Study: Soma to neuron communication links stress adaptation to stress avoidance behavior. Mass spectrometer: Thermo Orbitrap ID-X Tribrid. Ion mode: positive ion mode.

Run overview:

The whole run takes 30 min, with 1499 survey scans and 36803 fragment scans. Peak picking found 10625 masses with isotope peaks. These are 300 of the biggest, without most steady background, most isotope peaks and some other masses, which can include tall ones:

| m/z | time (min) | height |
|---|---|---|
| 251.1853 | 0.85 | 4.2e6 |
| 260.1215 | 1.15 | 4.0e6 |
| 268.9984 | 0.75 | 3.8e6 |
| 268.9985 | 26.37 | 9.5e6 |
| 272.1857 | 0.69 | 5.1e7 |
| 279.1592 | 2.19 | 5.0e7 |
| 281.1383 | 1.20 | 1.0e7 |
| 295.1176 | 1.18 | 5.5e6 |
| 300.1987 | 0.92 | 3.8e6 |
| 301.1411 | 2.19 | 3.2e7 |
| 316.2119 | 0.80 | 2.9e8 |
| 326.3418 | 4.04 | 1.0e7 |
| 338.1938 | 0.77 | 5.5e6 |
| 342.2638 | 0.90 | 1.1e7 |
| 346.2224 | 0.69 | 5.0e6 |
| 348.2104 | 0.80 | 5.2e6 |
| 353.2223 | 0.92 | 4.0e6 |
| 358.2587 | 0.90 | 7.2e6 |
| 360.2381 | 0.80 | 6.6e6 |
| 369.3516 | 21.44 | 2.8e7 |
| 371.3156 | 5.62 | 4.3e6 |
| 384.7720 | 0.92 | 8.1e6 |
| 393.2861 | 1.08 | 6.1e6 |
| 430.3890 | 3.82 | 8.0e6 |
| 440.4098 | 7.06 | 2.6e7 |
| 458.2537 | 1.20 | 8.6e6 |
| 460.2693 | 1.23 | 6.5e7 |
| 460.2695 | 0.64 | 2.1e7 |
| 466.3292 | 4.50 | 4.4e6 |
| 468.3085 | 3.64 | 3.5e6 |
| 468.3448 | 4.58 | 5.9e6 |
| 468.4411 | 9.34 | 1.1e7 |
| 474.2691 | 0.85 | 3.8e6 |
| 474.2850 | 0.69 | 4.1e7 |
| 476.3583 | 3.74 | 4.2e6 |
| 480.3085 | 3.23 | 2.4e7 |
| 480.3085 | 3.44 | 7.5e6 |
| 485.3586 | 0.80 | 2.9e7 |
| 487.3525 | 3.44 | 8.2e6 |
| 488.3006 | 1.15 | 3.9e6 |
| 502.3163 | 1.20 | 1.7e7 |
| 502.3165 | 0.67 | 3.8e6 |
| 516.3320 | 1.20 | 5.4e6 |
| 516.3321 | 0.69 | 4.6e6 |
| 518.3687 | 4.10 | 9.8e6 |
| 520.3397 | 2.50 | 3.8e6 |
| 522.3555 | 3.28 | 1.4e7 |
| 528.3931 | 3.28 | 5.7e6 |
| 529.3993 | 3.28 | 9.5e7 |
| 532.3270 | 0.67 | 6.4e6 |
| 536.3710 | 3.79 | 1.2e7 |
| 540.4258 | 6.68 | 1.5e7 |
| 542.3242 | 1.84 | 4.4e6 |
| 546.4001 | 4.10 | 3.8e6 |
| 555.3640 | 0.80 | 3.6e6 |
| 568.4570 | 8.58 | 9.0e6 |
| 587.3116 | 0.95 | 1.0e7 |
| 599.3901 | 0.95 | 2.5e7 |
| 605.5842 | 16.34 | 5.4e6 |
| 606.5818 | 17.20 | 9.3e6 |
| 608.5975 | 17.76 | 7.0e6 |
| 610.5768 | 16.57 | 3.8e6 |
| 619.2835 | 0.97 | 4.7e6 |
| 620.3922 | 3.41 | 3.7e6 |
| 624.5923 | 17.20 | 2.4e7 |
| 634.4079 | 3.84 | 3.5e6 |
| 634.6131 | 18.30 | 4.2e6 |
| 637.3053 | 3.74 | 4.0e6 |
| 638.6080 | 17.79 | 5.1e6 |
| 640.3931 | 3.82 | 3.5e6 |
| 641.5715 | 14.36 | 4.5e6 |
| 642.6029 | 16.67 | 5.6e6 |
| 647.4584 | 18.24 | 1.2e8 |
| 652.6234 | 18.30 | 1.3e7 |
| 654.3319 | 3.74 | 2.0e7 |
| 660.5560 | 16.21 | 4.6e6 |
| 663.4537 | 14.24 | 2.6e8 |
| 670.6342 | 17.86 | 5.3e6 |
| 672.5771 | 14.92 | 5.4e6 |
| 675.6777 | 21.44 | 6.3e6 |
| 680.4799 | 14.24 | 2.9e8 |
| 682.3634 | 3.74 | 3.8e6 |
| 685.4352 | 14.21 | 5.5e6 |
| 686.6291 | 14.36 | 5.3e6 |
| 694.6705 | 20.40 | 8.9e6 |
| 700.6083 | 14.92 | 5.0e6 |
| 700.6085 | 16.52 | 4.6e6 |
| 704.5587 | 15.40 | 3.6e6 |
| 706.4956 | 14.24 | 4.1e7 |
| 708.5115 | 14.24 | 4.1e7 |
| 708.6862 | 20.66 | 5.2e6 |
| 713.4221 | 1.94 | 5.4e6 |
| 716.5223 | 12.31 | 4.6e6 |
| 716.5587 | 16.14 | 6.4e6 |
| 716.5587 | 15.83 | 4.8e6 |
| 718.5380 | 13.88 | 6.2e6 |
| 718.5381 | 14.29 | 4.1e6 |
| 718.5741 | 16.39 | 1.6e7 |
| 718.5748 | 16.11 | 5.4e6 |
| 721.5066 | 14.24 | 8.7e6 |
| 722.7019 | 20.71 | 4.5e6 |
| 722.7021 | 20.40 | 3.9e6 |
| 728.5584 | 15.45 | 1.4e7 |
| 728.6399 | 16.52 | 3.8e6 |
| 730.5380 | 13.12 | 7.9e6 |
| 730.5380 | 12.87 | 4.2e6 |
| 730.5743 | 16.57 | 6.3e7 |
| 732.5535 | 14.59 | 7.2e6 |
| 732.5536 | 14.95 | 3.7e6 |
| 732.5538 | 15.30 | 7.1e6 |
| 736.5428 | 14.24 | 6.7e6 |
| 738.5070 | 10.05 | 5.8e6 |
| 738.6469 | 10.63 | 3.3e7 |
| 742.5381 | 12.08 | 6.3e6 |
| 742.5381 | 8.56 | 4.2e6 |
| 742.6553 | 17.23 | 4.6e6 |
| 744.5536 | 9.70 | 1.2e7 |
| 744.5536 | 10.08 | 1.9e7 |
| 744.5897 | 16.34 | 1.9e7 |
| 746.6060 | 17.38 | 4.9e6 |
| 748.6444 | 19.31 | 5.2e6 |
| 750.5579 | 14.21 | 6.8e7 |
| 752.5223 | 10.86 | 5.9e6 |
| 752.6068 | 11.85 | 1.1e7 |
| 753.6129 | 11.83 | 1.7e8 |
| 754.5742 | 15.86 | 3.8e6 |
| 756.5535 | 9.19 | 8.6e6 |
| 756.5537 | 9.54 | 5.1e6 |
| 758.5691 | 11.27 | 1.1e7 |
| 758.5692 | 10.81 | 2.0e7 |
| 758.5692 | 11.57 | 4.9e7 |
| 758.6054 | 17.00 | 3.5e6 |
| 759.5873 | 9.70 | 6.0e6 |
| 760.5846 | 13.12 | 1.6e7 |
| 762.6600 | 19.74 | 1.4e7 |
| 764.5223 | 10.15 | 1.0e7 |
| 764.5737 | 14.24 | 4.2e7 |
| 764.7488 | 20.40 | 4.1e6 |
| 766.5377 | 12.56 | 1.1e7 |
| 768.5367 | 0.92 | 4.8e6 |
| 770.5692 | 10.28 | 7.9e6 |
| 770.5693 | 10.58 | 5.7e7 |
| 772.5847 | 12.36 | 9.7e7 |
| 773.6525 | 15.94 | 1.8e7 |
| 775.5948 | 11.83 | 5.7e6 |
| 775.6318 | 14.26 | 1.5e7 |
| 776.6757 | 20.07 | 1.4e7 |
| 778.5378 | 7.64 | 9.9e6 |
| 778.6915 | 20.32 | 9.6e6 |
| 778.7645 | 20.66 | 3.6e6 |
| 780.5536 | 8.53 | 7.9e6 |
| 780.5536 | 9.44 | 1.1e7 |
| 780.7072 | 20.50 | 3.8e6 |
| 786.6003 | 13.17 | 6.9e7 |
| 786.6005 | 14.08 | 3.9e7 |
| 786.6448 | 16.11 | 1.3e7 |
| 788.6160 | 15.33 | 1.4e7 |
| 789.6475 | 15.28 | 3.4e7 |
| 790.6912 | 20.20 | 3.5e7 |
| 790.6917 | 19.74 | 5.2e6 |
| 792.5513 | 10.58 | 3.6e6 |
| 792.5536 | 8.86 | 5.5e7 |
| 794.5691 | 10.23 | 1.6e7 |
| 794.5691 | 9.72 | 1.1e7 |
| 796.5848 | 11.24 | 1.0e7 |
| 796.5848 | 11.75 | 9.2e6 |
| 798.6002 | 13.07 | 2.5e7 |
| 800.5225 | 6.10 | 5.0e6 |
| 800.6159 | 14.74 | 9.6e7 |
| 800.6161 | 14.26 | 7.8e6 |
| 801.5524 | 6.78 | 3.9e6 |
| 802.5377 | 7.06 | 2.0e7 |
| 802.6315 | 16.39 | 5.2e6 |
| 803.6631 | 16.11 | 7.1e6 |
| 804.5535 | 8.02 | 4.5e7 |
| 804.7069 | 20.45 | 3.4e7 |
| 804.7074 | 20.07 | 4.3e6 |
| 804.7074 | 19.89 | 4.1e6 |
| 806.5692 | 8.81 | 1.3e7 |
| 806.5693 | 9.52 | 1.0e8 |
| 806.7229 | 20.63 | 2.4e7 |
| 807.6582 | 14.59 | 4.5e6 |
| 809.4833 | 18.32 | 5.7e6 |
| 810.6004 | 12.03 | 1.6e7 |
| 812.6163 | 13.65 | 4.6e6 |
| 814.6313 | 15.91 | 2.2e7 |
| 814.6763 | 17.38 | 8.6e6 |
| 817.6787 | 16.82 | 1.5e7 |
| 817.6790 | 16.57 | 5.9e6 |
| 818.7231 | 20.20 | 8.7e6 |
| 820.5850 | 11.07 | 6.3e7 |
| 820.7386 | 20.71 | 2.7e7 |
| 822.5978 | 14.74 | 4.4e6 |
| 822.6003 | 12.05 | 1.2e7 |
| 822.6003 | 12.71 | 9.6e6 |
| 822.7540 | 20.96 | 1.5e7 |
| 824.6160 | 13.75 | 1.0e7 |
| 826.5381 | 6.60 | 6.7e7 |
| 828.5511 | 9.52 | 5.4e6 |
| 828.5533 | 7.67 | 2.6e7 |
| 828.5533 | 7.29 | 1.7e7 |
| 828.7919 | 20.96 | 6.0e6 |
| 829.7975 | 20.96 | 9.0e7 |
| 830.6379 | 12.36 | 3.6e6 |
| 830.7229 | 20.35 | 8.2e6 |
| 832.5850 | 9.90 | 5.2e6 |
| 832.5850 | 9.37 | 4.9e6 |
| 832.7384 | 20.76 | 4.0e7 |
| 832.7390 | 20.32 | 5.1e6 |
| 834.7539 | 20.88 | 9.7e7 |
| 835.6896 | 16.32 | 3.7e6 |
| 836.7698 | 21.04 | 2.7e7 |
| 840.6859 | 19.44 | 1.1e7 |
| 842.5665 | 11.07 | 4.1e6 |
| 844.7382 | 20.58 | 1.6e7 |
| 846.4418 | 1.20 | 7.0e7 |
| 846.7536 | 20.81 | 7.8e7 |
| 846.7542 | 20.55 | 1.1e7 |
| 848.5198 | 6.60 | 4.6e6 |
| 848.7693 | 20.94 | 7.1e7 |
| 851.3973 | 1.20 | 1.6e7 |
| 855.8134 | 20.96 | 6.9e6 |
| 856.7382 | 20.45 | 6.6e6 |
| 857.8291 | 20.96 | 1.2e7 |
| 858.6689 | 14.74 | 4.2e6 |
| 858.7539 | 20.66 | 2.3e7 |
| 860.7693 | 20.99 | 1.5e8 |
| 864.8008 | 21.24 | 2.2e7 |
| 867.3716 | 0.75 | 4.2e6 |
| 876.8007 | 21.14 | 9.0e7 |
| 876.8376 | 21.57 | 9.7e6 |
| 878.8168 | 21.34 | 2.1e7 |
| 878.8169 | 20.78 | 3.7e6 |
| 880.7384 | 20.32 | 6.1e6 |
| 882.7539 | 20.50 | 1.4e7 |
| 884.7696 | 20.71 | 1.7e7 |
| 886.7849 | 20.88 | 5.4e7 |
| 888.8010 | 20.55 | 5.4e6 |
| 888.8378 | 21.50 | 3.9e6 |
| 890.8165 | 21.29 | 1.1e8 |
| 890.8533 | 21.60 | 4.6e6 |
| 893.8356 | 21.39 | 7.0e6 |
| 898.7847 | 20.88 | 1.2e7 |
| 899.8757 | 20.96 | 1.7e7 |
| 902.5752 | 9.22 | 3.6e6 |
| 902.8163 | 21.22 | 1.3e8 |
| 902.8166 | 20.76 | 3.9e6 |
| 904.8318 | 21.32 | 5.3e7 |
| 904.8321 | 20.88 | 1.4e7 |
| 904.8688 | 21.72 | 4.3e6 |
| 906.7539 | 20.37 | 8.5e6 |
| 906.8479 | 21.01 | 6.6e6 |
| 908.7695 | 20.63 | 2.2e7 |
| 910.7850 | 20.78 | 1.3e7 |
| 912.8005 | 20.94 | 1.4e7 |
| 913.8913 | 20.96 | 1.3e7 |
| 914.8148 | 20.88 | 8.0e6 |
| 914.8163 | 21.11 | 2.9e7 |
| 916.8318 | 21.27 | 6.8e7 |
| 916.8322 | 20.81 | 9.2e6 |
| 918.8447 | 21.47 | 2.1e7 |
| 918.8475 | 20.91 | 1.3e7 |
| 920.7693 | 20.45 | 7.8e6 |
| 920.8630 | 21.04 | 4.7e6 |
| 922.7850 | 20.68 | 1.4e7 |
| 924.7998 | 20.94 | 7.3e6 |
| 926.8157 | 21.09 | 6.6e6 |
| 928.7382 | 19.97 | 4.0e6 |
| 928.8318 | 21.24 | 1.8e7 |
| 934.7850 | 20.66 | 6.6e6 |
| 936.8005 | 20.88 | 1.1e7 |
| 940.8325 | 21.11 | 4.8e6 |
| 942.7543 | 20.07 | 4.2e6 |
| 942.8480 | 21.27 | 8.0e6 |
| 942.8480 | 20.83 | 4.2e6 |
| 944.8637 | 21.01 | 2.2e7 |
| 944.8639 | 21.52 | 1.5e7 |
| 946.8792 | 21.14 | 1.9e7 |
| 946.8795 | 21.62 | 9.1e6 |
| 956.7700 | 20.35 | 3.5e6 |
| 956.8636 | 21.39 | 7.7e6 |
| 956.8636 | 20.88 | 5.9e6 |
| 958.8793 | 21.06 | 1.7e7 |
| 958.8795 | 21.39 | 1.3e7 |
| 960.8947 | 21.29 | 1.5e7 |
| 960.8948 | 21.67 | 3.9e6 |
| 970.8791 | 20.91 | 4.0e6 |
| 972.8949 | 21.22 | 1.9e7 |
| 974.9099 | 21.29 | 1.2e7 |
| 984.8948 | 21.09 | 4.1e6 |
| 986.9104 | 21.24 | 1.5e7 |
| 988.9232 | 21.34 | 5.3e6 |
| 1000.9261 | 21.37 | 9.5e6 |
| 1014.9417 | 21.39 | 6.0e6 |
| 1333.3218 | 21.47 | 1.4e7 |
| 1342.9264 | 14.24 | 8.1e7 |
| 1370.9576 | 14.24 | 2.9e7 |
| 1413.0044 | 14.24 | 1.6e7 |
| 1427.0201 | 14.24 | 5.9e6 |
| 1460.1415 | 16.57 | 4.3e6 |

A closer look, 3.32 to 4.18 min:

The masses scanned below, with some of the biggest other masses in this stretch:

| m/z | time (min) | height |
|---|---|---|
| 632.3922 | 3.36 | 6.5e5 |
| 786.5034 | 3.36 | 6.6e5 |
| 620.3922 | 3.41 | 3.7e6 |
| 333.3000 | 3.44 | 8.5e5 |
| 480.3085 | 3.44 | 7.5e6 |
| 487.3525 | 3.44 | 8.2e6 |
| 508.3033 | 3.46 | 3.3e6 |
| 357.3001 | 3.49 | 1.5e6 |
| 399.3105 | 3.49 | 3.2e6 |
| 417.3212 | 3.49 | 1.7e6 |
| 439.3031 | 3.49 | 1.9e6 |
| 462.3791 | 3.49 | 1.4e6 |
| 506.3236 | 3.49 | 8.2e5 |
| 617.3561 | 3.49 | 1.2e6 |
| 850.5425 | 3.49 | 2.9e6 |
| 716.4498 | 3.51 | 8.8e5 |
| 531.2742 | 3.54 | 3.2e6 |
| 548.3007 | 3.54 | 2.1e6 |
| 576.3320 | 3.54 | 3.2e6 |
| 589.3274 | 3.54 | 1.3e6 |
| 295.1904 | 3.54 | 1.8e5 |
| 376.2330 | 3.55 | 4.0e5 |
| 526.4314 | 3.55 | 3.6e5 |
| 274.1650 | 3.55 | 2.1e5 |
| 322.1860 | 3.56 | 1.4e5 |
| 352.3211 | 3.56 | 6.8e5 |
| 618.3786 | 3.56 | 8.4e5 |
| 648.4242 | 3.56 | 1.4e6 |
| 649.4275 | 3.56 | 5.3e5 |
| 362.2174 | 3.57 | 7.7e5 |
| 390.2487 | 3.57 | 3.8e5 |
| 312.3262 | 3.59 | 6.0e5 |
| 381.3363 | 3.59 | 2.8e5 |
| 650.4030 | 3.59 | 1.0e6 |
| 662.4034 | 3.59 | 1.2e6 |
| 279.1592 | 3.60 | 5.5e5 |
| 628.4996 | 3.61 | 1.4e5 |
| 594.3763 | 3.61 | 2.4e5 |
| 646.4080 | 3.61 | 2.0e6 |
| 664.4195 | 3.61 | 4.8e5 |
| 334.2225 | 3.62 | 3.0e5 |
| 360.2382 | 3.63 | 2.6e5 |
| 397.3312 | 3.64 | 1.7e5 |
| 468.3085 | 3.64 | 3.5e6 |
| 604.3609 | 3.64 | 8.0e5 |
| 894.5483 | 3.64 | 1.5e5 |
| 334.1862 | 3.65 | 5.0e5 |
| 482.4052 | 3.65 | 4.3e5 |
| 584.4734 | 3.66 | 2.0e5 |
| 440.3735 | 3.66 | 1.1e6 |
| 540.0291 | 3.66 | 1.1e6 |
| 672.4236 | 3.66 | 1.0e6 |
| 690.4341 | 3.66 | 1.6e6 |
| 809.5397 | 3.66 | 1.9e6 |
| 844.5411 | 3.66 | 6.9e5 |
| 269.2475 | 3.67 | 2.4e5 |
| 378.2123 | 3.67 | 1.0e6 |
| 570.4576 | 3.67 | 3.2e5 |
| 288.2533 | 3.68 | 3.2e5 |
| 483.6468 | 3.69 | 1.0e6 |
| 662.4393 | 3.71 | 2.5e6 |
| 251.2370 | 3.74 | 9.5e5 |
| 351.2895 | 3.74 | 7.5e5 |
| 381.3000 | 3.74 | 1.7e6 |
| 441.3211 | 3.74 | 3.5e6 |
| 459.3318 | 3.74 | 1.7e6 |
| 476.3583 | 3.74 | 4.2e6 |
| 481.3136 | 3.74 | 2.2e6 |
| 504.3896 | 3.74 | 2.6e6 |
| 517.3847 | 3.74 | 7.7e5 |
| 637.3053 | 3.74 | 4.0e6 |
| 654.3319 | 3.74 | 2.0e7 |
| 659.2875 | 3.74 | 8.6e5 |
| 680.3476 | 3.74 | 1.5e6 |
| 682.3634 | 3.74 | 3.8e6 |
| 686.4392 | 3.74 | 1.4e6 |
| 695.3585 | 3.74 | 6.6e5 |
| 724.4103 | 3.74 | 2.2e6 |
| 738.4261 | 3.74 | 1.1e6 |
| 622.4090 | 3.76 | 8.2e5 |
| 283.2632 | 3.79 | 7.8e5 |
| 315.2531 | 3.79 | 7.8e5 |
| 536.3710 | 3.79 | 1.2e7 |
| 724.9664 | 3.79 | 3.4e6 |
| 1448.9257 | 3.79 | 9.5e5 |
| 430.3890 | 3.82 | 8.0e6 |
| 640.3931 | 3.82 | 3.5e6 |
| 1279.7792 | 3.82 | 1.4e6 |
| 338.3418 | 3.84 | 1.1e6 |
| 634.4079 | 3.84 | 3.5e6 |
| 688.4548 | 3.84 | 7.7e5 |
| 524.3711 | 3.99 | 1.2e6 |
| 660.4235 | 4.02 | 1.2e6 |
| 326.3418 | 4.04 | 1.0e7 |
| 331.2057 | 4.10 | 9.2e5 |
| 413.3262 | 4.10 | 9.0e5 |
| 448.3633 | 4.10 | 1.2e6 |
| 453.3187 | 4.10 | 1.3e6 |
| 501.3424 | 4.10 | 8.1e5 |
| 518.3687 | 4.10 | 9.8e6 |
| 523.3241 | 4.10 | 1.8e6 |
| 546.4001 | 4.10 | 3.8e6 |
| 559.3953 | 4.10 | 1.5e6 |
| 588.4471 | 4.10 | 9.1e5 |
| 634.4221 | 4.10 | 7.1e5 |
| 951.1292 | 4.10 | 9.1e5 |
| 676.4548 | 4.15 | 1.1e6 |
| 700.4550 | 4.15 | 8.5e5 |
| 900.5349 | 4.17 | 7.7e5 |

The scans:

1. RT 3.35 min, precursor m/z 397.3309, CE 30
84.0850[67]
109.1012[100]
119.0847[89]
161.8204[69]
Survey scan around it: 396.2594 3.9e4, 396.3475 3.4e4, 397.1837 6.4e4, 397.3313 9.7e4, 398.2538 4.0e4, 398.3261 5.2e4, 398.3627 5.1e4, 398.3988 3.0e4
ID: Ion formula C24H45O4+; adduct and structure open.
Chance of each structure for C24H44O4 [M+H]+: CCCCC(CC)C(=O)OCC1CCC(COC(=O)C(CC)CCCC)CC1 0.18; other 0.82

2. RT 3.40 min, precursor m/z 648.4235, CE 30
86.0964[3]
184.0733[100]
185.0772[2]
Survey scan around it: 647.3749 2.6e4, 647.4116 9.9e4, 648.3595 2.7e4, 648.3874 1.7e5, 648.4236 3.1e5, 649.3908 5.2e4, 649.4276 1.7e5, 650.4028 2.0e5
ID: Ion formula probably C33H63NO9P+.

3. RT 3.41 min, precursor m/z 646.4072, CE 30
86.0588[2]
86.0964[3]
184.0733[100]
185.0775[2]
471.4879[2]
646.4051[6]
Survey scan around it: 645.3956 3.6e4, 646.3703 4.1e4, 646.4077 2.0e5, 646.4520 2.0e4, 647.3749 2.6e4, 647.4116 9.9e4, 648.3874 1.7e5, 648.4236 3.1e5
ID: Ion formula probably C33H61NO9P+.

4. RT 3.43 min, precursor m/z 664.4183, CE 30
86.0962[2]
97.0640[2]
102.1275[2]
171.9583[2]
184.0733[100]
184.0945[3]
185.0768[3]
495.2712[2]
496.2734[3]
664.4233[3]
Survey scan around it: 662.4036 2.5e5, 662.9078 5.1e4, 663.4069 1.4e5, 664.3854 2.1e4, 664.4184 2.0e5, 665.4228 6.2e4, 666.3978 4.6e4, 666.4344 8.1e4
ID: Ion formula probably C33H63NO10P+. This ion alone may not settle the call.

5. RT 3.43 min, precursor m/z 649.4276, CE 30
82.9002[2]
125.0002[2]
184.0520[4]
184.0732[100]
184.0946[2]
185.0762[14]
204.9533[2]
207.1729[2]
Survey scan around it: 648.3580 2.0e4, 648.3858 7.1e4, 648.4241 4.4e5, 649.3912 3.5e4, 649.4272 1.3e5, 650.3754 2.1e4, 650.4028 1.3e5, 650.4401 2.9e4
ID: Ion formula probably C33H63NO9P+.

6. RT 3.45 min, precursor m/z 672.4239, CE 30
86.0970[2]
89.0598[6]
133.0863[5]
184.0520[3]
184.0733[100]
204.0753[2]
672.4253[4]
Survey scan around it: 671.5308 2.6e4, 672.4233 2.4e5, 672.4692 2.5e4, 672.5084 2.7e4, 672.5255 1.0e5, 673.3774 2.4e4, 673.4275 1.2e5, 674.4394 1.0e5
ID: Ion C35H63NO9P+, likely [M+H]+ of C35H62NO9P; structure open. Likely class: Glycerophospholipids.

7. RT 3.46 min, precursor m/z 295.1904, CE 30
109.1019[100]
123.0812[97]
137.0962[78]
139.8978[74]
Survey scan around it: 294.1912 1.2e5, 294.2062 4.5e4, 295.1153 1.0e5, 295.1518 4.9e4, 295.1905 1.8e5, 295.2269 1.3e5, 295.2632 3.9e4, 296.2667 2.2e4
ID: Assigned ions: 137.0962 C9H13O+, 123.0812 C8H11O+, 109.1019 C8H13+. Ion formula probably C17H27O4+. The spectrum may be mixed.
Chance of each structure: CC(=O)C=CCCC1CCC(=O)C1(C)C(=O)OC(C)(C)C as [M+H]+ 0.08; Methynolide, CCC1OC(=O)C(C)C(O)C(C)CC(C)C(=O)C=CC1(C)O as [M+H-H2O]+ 0.04; other 0.88

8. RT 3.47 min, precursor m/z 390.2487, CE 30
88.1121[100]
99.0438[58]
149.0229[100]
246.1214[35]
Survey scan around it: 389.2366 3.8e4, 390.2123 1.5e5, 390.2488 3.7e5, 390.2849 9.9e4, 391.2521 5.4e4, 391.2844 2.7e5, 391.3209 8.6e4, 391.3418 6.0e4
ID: Ion formula probably C19H36NO7+. This scan alone may not settle the call.

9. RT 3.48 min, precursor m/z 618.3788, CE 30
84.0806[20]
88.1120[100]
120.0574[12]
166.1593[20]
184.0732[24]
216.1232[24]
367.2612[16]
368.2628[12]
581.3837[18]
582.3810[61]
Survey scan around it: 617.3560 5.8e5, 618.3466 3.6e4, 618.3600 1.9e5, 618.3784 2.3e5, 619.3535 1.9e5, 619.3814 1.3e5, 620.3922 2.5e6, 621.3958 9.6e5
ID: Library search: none. No formula scored well. Low-mass fragments fit 88.1120 C5H14N+, 84.0806 C5H10N+. Possible markers: 84.0806 (lysine or pipecolate immonium).

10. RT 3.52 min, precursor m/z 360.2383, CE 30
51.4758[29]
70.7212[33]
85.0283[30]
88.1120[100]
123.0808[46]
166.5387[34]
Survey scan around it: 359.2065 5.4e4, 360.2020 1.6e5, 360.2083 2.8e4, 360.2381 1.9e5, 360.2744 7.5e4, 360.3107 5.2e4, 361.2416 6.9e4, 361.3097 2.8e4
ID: Ion formula probably C18H34NO6+. This scan alone may not settle the call. The spectrum may be mixed.

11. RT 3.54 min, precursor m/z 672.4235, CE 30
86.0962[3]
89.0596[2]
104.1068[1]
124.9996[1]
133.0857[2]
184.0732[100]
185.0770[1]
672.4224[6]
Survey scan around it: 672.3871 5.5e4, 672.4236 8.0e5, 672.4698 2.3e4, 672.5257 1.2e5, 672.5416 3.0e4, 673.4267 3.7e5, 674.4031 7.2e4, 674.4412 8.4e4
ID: Ion C35H63NO9P+, likely [M+H]+ of C35H62NO9P; structure open. Likely class: Glycerophospholipids.

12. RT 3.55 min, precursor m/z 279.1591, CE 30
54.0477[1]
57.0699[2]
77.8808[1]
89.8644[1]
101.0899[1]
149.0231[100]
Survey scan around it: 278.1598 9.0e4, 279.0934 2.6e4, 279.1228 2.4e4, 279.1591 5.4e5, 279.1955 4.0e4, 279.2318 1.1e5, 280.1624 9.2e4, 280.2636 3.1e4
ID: Ion C16H23O4+, likely [M+H]+ of C16H22O4; structure open. Likely class: Benzene and substituted derivatives.
Chance of each structure for C16H22O4 [M+H]+: Dibutyl phthalate, CCCCOC(=O)c1ccccc1C(=O)OCCCC 0.26; Diisobutyl phthalate, CC(C)COC(=O)c1ccccc1C(=O)OCC(C)C 0.12; other 0.62

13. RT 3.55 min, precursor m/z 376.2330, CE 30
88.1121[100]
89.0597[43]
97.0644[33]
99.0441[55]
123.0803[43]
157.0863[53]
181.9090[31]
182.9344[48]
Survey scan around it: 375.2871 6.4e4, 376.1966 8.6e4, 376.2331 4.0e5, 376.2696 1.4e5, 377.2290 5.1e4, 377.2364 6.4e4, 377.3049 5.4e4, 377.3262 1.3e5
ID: Ion formula probably C18H34NO7+. This ion alone may not settle the call.

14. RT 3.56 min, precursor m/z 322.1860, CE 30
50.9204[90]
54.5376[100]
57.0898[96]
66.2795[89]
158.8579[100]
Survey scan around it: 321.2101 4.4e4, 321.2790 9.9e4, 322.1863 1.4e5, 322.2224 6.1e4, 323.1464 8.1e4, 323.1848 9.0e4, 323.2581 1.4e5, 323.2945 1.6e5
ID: Ion formula C14H28NO7+; adduct and structure open. This scan alone may not settle the call. Some main peaks are unassigned, so the spectrum may be mixed.

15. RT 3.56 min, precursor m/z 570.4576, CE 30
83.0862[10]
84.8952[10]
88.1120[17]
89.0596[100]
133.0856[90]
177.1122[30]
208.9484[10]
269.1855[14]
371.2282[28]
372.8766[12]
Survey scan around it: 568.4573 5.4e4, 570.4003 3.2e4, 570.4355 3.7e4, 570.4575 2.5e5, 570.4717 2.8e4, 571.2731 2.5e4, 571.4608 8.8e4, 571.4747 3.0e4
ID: Fragments: 133.0856 C6H13O3+, 89.0596 C4H9O2+. Ion C29H64NO9+, likely [M+NH4]+ of C29H60O9; structure open. Likely class: Organooxygen compounds.
Chance of each structure for C29H60O9 [M+NH4]+: CCCCCCCCCCCC(C)OCCOCCOCCOCCOCCOCCOCCOCCO 0.26; CCCCCCCCCCCCCOCCOCCOCCOCCOCCOCCOCCOCCO 0.14; CCCCCCCCCCC(CC)OCCOCCOCCOCCOCCOCCOCCOCCO (in silico) 0.04; CCCCCCC(CCCCCC)OCCOCCOCCOCCOCCOCCOCCOCCO (in silico) 0.03; other 0.53

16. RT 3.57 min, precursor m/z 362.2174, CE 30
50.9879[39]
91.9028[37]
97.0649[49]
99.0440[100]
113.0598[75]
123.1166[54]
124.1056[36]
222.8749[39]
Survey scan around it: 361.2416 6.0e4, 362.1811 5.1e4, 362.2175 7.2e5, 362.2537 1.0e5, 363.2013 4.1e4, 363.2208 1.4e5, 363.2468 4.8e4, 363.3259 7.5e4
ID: Peaks explained: 123.1166 C9H15+, 113.0598 C6H9O2+, 99.0440 C5H7O2+, 97.0649 C6H9O+. Ion formula probably C17H32NO7+.
Chance of each structure for C17H28O7 [M+NH4]+: [6-oxo-6-(2-prop-2-enoyloxyethoxy)hexyl] 6-hydroxyhexanoate, C=CC(=O)OCCOC(=O)CCCCCOC(=O)CCCCCO 0.43; other 0.57

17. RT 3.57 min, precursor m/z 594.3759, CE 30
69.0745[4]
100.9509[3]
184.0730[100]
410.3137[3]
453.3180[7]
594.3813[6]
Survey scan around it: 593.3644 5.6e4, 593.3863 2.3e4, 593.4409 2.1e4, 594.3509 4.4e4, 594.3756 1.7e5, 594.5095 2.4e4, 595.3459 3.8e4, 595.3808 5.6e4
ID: Probably PC 21:1;O, C29H56NO9P, as [M+H]+.

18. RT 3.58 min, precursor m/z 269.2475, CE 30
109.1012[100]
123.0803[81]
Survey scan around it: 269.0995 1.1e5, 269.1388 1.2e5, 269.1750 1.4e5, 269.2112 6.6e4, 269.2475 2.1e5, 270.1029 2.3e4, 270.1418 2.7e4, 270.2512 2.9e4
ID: Ion formula C17H33O2+; adduct and structure open. This scan alone may not settle the call. The spectrum may be mixed.

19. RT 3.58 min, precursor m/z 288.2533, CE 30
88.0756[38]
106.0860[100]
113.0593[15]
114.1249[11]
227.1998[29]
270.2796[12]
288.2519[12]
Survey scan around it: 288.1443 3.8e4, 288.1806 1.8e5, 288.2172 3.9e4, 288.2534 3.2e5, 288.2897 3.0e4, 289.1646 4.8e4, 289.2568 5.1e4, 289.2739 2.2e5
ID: Lauryl diethanolamide, CCCCCCCCCCCC(=O)N(CCO)CCO or a close isomer (C16H33NO3, [M+H]+). Likely class: Fatty Acyls.
Chance of each structure for C16H33NO3 [M+H]+: Lauryl diethanolamide, CCCCCCCCCCCC(=O)N(CCO)CCO 0.16; other 0.84

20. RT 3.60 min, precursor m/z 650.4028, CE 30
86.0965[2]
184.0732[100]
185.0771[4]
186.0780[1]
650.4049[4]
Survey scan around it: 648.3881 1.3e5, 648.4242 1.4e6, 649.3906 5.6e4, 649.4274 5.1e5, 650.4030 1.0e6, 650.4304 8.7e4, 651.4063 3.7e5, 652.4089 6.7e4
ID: Ion formula C32H61NO10P+; adduct and structure open. Likely class: Glycerophospholipids.

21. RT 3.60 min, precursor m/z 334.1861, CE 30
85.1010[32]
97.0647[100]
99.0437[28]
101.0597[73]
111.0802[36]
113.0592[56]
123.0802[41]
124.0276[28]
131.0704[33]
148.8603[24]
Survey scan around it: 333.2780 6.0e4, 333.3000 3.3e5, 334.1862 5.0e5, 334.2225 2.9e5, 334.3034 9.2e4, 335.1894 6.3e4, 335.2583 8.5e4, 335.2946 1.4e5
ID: Fragments: 123.0802 C8H11O+, 113.0592 C6H9O2+, 101.0597 C5H9O2+, 97.0647 C6H9O+. Ion formula C15H28NO7+; adduct and structure open.

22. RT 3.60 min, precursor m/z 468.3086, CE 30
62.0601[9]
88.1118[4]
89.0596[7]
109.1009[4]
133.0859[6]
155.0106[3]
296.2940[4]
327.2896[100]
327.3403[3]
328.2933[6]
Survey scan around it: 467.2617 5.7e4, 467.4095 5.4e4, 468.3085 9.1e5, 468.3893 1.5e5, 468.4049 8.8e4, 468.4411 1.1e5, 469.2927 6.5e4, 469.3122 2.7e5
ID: Lipid: LPE 17:0 (C22H46NO7P, [M+H]+).

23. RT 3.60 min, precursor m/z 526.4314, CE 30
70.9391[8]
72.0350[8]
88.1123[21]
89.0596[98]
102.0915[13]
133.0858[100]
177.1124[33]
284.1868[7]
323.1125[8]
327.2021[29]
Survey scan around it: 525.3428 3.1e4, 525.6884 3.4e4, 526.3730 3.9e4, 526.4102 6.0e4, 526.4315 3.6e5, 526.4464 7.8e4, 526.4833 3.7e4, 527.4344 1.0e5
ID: Ion formula C27H60NO8+; adduct and structure open. Likely class: Organooxygen compounds.

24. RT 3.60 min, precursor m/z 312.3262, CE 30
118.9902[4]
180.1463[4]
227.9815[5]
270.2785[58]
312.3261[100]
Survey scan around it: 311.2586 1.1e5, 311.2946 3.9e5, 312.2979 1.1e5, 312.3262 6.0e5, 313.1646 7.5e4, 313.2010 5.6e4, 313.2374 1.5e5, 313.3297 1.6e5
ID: Ion formula C20H42NO+; adduct and structure open.

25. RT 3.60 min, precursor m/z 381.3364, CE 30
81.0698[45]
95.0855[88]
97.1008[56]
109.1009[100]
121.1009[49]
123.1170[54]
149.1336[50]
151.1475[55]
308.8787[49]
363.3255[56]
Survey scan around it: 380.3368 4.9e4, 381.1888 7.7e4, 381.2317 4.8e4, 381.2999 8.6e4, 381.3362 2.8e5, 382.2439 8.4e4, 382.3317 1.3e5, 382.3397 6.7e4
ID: Ion formula C24H45O3+; adduct and structure open. Likely class: Fatty Acyls.

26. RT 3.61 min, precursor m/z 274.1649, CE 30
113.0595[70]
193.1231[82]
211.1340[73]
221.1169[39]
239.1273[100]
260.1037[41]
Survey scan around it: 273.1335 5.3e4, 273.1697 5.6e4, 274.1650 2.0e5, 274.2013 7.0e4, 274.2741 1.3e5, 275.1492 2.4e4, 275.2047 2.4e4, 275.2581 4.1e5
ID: Assigned ions: 239.1273 C13H19O4+, 221.1169 C13H17O3+, 113.0595 C6H9O2+. Ion C13H24NO5+, likely [M+NH4]+ of C13H20O5; structure open.

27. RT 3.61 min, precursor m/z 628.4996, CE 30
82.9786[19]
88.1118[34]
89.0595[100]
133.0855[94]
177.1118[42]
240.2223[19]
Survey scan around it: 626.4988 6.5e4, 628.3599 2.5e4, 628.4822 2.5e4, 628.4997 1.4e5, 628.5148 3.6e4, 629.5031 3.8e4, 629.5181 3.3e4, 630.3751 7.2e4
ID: Fragments: 177.1118 C8H17O4+, 133.0855 C6H13O3+, 89.0595 C4H9O2+. Ion formula C32H70NO10+; adduct and structure open. Likely class: Organooxygen compounds.

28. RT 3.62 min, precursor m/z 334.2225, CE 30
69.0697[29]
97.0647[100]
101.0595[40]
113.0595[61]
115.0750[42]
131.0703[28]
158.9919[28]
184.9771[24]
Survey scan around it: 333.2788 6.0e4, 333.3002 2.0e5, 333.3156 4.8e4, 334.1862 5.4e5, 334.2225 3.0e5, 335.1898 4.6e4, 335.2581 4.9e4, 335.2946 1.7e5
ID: Ion formula C16H32NO6+; adduct and structure open.

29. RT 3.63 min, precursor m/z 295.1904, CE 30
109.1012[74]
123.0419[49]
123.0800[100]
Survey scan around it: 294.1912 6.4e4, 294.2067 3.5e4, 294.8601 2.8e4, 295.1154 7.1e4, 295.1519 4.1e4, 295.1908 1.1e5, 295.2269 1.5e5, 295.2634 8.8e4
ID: Ion formula C17H27O4+; adduct and structure open.

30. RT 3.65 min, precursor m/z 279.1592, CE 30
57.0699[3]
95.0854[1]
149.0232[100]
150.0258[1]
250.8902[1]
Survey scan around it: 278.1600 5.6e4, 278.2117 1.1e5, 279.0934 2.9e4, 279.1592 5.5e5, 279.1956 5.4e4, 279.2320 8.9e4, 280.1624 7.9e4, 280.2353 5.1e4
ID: Ion formula C16H23O4+; adduct and structure open. Likely class: Benzene and substituted derivatives.
Chance of each structure for C16H22O4 [M+H]+: Dibutyl phthalate, CCCCOC(=O)c1ccccc1C(=O)OCCCC 0.26; Diisobutyl phthalate, CC(C)COC(=O)c1ccccc1C(=O)OCC(C)C 0.05; other 0.69

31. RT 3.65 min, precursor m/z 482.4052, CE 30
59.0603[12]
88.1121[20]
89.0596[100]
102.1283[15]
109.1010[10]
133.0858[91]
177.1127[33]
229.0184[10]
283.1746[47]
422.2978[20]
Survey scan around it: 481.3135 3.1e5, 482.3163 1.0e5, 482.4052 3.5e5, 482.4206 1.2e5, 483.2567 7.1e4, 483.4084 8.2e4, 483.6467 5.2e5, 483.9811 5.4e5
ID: Ion formula C25H56NO7+; adduct and structure open. Likely class: Organooxygen compounds.

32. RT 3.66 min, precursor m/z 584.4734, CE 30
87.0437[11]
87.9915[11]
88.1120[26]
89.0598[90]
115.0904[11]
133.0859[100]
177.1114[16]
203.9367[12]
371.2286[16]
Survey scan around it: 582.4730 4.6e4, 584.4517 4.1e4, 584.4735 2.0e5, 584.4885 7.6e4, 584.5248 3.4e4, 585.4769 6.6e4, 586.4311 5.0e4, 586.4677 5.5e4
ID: Assigned ions: 177.1114 C8H17O4+, 133.0859 C6H13O3+, 89.0598 C4H9O2+. Ion formula C30H66NO9+; adduct and structure open. Likely class: Organooxygen compounds.

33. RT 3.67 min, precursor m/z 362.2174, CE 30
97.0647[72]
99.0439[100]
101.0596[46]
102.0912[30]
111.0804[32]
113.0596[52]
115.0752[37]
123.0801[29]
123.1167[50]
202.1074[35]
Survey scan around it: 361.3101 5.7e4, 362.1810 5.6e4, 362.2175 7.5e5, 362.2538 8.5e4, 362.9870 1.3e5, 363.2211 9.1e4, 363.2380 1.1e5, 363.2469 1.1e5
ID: Ion formula probably C17H32NO7+.

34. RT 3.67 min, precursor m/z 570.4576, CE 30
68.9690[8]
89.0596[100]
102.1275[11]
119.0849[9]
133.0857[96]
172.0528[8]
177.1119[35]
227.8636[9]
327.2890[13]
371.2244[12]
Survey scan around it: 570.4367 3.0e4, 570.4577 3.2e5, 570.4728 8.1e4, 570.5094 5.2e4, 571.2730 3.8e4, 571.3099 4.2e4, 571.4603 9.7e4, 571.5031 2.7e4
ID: Ion C29H64NO9+, likely [M+NH4]+ of C29H60O9; structure open. Likely class: Organooxygen compounds.
Chance of each structure for C29H60O9 [M+NH4]+: CCCCCCCCCCCC(C)OCCOCCOCCOCCOCCOCCOCCOCCO 0.26; CCCCCCCCCCCCCOCCOCCOCCOCCOCCOCCOCCOCCO 0.14; CCCCCCCCCCC(CC)OCCOCCOCCOCCOCCOCCOCCOCCO (in silico) 0.04; CCCCCCC(CCCCCC)OCCOCCOCCOCCOCCOCCOCCOCCO (in silico) 0.03; other 0.53

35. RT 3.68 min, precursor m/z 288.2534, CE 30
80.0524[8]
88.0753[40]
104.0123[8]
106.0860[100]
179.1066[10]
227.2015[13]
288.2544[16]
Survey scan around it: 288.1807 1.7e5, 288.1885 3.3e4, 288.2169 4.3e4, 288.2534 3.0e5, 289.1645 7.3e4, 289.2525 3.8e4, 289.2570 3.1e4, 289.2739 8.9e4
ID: Assigned ions: 106.0860 C4H12NO2+, 88.0753 C4H10NO+. Lauryl diethanolamide, CCCCCCCCCCCC(=O)N(CCO)CCO or a close isomer (C16H33NO3, [M+H]+). Likely class: Fatty Acyls.
Chance of each structure for C16H33NO3 [M+H]+: Lauryl diethanolamide, CCCCCCCCCCCC(=O)N(CCO)CCO 0.16; other 0.84

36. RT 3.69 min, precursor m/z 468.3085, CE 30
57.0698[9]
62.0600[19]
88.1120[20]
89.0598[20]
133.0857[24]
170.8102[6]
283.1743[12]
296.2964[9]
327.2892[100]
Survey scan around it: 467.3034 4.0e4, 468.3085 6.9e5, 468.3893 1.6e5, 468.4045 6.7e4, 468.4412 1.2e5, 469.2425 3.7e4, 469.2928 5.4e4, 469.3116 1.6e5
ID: lysophosphatidylethanolamine; LPE 17:0; C22H46NO7P; [M+H]+.

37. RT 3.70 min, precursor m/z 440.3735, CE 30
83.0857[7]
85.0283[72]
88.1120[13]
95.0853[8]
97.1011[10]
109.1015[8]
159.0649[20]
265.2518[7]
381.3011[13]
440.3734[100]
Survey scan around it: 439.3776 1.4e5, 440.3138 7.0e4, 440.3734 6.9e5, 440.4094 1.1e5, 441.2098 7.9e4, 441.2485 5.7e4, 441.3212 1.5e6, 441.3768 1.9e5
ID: acylcarnitine; CAR 19:1; C26H49NO4; [M+H]+.

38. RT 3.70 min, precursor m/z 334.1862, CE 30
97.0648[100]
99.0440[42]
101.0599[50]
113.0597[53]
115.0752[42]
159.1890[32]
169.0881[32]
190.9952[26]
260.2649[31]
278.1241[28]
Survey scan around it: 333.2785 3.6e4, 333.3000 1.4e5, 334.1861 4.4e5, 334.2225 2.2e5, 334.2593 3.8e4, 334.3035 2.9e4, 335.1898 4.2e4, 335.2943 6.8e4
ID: Peaks explained: 113.0597 C6H9O2+, 101.0599 C5H9O2+, 97.0648 C6H9O+. Ion formula C15H28NO7+; adduct and structure open.

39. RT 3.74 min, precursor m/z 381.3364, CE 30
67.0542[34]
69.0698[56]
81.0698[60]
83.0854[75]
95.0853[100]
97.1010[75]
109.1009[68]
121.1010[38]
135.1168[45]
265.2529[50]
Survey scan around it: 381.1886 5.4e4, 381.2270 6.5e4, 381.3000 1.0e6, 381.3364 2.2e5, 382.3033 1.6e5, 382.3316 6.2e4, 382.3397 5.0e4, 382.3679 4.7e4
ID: Peaks explained: 109.1009 C8H13+, 97.1010 C7H13+, 95.0853 C7H11+, 83.0854 C6H11+, 81.0698 C6H9+, 69.0698 C5H9+. Ion formula C24H45O3+; adduct and structure open.

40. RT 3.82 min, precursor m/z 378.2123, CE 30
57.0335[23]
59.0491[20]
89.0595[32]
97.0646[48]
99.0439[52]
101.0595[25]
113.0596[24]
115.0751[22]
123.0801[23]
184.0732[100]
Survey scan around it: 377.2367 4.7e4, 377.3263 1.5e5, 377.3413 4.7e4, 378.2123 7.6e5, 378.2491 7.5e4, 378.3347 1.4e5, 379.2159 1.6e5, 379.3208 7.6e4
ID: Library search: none. No formula scored well. Low-mass fragments fit 113.0596 C6H9O2+, 101.0595 C5H9O2+, 99.0439 C5H7O2+, 97.0646 C6H9O+, 89.0595 C4H9O2+. Possible markers: 89.0595 (polyethylene glycol unit).

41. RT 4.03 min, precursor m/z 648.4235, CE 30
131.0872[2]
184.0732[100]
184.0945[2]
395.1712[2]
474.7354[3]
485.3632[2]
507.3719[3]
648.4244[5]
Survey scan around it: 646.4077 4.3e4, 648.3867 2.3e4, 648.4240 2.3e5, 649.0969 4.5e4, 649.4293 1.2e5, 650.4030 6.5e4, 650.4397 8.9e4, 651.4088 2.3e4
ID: Ion formula probably C33H63NO9P+.

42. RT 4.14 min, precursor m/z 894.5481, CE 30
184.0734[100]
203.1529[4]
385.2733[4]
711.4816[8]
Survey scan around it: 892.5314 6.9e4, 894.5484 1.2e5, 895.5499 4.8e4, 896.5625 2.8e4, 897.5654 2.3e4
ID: Ion C48H81NO12P+, likely [M+H]+ of C48H80NO12P; structure open.
Chance of each structure for C48H80NO12P [M+H]+: CCC=CCC(O)C=CC=CC=CC=CC(O)C(O)CCCC(=O)OC(COC(=O)CCCCCCCCc1oc(CCCCC)c(C)c1C)COP(=O)([O-])OCC[N+](C)(C)C 0.05; CCC=CCC(O)C=CC=CC=CC=CC(O)C(O)CCCC(=O)OC(COC(=O)CCCCCCCCCCc1oc(CCC)c(C)c1C)COP(=O)([O-])OCC[N+](C)(C)C 0.05; other 0.90

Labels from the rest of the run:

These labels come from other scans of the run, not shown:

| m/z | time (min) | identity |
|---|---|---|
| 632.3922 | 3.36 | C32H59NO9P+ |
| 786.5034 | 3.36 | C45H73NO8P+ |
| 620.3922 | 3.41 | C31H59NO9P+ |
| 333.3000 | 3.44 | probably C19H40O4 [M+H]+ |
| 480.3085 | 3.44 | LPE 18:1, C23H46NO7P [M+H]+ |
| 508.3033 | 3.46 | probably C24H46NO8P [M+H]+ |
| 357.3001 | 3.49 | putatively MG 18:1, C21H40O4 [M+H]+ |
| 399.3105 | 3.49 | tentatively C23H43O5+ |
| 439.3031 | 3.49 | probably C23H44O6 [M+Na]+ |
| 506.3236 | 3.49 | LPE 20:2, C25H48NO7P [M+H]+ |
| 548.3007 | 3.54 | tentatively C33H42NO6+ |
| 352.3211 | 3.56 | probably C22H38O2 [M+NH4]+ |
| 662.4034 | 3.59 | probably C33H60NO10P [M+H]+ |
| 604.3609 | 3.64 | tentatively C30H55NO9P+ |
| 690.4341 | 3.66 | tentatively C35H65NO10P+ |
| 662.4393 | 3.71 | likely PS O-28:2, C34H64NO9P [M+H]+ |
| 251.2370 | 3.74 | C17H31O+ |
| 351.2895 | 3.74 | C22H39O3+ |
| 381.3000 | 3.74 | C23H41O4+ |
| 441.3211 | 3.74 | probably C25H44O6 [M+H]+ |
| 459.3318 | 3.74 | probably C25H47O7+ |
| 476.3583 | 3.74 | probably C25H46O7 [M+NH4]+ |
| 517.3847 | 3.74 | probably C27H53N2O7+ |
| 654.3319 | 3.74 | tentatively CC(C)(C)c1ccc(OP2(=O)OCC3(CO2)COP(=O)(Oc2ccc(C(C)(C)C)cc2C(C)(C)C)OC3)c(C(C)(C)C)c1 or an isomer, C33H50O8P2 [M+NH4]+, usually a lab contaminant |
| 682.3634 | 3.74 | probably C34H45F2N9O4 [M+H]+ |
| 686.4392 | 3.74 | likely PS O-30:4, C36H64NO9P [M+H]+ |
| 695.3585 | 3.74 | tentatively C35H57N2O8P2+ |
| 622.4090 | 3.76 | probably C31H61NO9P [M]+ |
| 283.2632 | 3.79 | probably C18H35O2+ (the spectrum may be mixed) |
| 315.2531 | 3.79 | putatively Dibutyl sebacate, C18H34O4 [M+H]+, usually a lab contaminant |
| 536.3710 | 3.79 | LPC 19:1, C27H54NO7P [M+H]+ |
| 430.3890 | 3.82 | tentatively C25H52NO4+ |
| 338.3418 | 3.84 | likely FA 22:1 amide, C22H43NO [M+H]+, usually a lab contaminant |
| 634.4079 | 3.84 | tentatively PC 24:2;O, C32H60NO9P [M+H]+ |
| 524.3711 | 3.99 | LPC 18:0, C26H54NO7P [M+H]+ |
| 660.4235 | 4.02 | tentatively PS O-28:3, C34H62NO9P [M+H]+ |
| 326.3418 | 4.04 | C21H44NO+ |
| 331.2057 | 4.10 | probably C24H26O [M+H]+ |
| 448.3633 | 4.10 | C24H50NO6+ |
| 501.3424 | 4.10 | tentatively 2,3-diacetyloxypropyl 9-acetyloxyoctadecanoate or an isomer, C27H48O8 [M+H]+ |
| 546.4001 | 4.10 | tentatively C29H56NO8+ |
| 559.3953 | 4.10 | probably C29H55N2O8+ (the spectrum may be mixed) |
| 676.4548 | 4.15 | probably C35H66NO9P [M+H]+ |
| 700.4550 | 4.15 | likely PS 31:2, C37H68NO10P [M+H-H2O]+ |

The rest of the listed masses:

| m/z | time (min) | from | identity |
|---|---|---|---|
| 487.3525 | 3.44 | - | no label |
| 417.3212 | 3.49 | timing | probably [M+H]+ of the molecule that gives 439.3031 (C23H44O6) |
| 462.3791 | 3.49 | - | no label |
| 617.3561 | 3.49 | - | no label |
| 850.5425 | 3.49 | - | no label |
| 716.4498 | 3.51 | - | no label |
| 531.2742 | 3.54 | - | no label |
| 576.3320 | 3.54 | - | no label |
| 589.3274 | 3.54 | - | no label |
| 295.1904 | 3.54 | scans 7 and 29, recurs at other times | tentatively C17H27O4+ (the spectrum may be mixed) (perhaps background, or a peak's tail) |
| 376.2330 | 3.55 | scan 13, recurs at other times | tentatively C18H34NO7+ (perhaps background, or a peak's tail) |
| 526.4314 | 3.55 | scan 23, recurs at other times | C27H60NO8+ (perhaps background, or a peak's tail) |
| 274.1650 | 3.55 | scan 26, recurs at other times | probably C13H20O5 [M+NH4]+ (perhaps background, or a peak's tail) |
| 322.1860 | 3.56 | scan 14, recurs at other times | probably C14H28NO7+ (the spectrum may be mixed) (perhaps background, or a peak's tail) |
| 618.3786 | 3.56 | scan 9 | no label |
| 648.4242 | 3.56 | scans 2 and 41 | tentatively C33H63NO9P+ |
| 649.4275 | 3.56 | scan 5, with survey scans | probably an isotope peak of 648.4242 |
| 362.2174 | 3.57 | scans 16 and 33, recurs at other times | tentatively C17H32NO7+ (perhaps background, or a peak's tail) |
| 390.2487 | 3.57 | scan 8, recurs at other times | tentatively C19H36NO7+ (perhaps background, or a peak's tail) |
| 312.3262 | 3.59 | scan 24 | C20H42NO+ |
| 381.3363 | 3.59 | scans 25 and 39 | C24H45O3+ |
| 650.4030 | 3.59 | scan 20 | C32H61NO10P+ |
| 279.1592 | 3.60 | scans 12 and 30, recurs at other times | probably C16H22O4 [M+H]+ (perhaps background, or a peak's tail) |
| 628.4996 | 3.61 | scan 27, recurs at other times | C32H70NO10+ (perhaps background, or a peak's tail) |
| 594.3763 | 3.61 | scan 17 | likely PC 21:1;O, C29H56NO9P [M+H]+ |
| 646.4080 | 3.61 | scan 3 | tentatively C33H61NO9P+ |
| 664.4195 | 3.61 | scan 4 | tentatively C33H63NO10P+ |
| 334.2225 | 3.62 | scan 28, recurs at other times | C16H32NO6+ (perhaps background, or a peak's tail) |
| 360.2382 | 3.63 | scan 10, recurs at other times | tentatively C18H34NO6+ (the spectrum may be mixed) (perhaps background, or a peak's tail) |
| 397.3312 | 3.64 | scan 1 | C24H45O4+ |
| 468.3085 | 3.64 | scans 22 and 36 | LPE 17:0, C22H46NO7P [M+H]+ |
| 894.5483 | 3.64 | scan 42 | probably C48H80NO12P [M+H]+ |
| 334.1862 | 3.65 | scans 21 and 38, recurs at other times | C15H28NO7+ (perhaps background, or a peak's tail) |
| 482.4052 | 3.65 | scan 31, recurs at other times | C25H56NO7+ (perhaps background, or a peak's tail) |
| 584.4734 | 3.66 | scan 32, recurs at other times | C30H66NO9+ (perhaps background, or a peak's tail) |
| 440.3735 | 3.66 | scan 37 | CAR 19:1, C26H49NO4 [M+H]+ |
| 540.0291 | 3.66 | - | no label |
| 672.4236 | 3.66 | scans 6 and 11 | probably C35H62NO9P [M+H]+ |
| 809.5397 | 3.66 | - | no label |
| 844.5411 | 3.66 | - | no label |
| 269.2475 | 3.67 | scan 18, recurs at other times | probably C17H33O2+ (the spectrum may be mixed) (perhaps background, or a peak's tail) |
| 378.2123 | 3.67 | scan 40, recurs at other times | no label (perhaps background, or a peak's tail) |
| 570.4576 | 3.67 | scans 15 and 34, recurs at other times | probably C29H60O9 [M+NH4]+ (perhaps background, or a peak's tail) |
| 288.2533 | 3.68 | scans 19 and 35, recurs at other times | Lauryl diethanolamide or an isomer, C16H33NO3 [M+H]+, usually a lab contaminant (perhaps background, or a peak's tail) |
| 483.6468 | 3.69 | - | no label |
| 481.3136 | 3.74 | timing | probably [M+Na]+ of the molecule that gives 476.3583 (C25H46O7) |
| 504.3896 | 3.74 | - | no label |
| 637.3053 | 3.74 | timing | probably [M+H]+ of the molecule that gives 654.3319 (C33H50O8P2), usually a lab contaminant |
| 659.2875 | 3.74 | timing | probably [M+Na]+ of the molecule that gives 654.3319 (C33H50O8P2), usually a lab contaminant |
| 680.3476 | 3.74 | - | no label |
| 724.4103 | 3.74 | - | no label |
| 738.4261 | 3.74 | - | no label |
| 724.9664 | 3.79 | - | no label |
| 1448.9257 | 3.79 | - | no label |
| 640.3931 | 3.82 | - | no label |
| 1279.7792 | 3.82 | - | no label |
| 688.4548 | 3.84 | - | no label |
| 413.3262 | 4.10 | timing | probably [M+H-H2O]+ of the molecule that gives 448.3633 (C24H46O6) |
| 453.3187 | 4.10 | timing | probably [M+Na]+ of the molecule that gives 448.3633 (C24H46O6) |
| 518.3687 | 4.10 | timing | probably [M+NH4]+ of the molecule that gives 501.3424 (C27H48O8) |
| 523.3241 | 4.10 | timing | probably [M+Na]+ of the molecule that gives 501.3424 (C27H48O8) |
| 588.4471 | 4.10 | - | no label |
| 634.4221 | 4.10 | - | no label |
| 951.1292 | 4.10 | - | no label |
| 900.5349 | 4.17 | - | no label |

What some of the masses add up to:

- At 3.49 min, 2 masses probably come from one molecule, C23H44O6: 439.3031 [M+Na]+ and 417.3212 [M+H]+.
- At 3.74 min, 3 masses probably come from one molecule, tentatively CC(C)(C)c1ccc(OP2(=O)OCC3(CO2)COP(=O)(Oc2ccc(C(C)(C)C)cc2C(C)(C)C)OC3)c(C(C)(C)C)c1 or an isomer (C33H50O8P2), usually a lab contaminant: 654.3319 [M+NH4]+, 637.3053 [M+H]+ and 659.2875 [M+Na]+.
- At 3.74 min, 2 masses probably come from one molecule, C25H46O7: 476.3583 [M+NH4]+ and 481.3136 [M+Na]+.
- At 4.10 min, 3 masses probably come from one molecule, tentatively 2,3-diacetyloxypropyl 9-acetyloxyoctadecanoate or an isomer (C27H48O8): 501.3424 [M+H]+, 523.3241 [M+Na]+ and 518.3687 [M+NH4]+.
- At 4.10 min, 3 masses probably come from one molecule, C24H46O6: 448.3633 [M+NH4]+, 453.3187 [M+Na]+ and 413.3262 [M+H-H2O]+.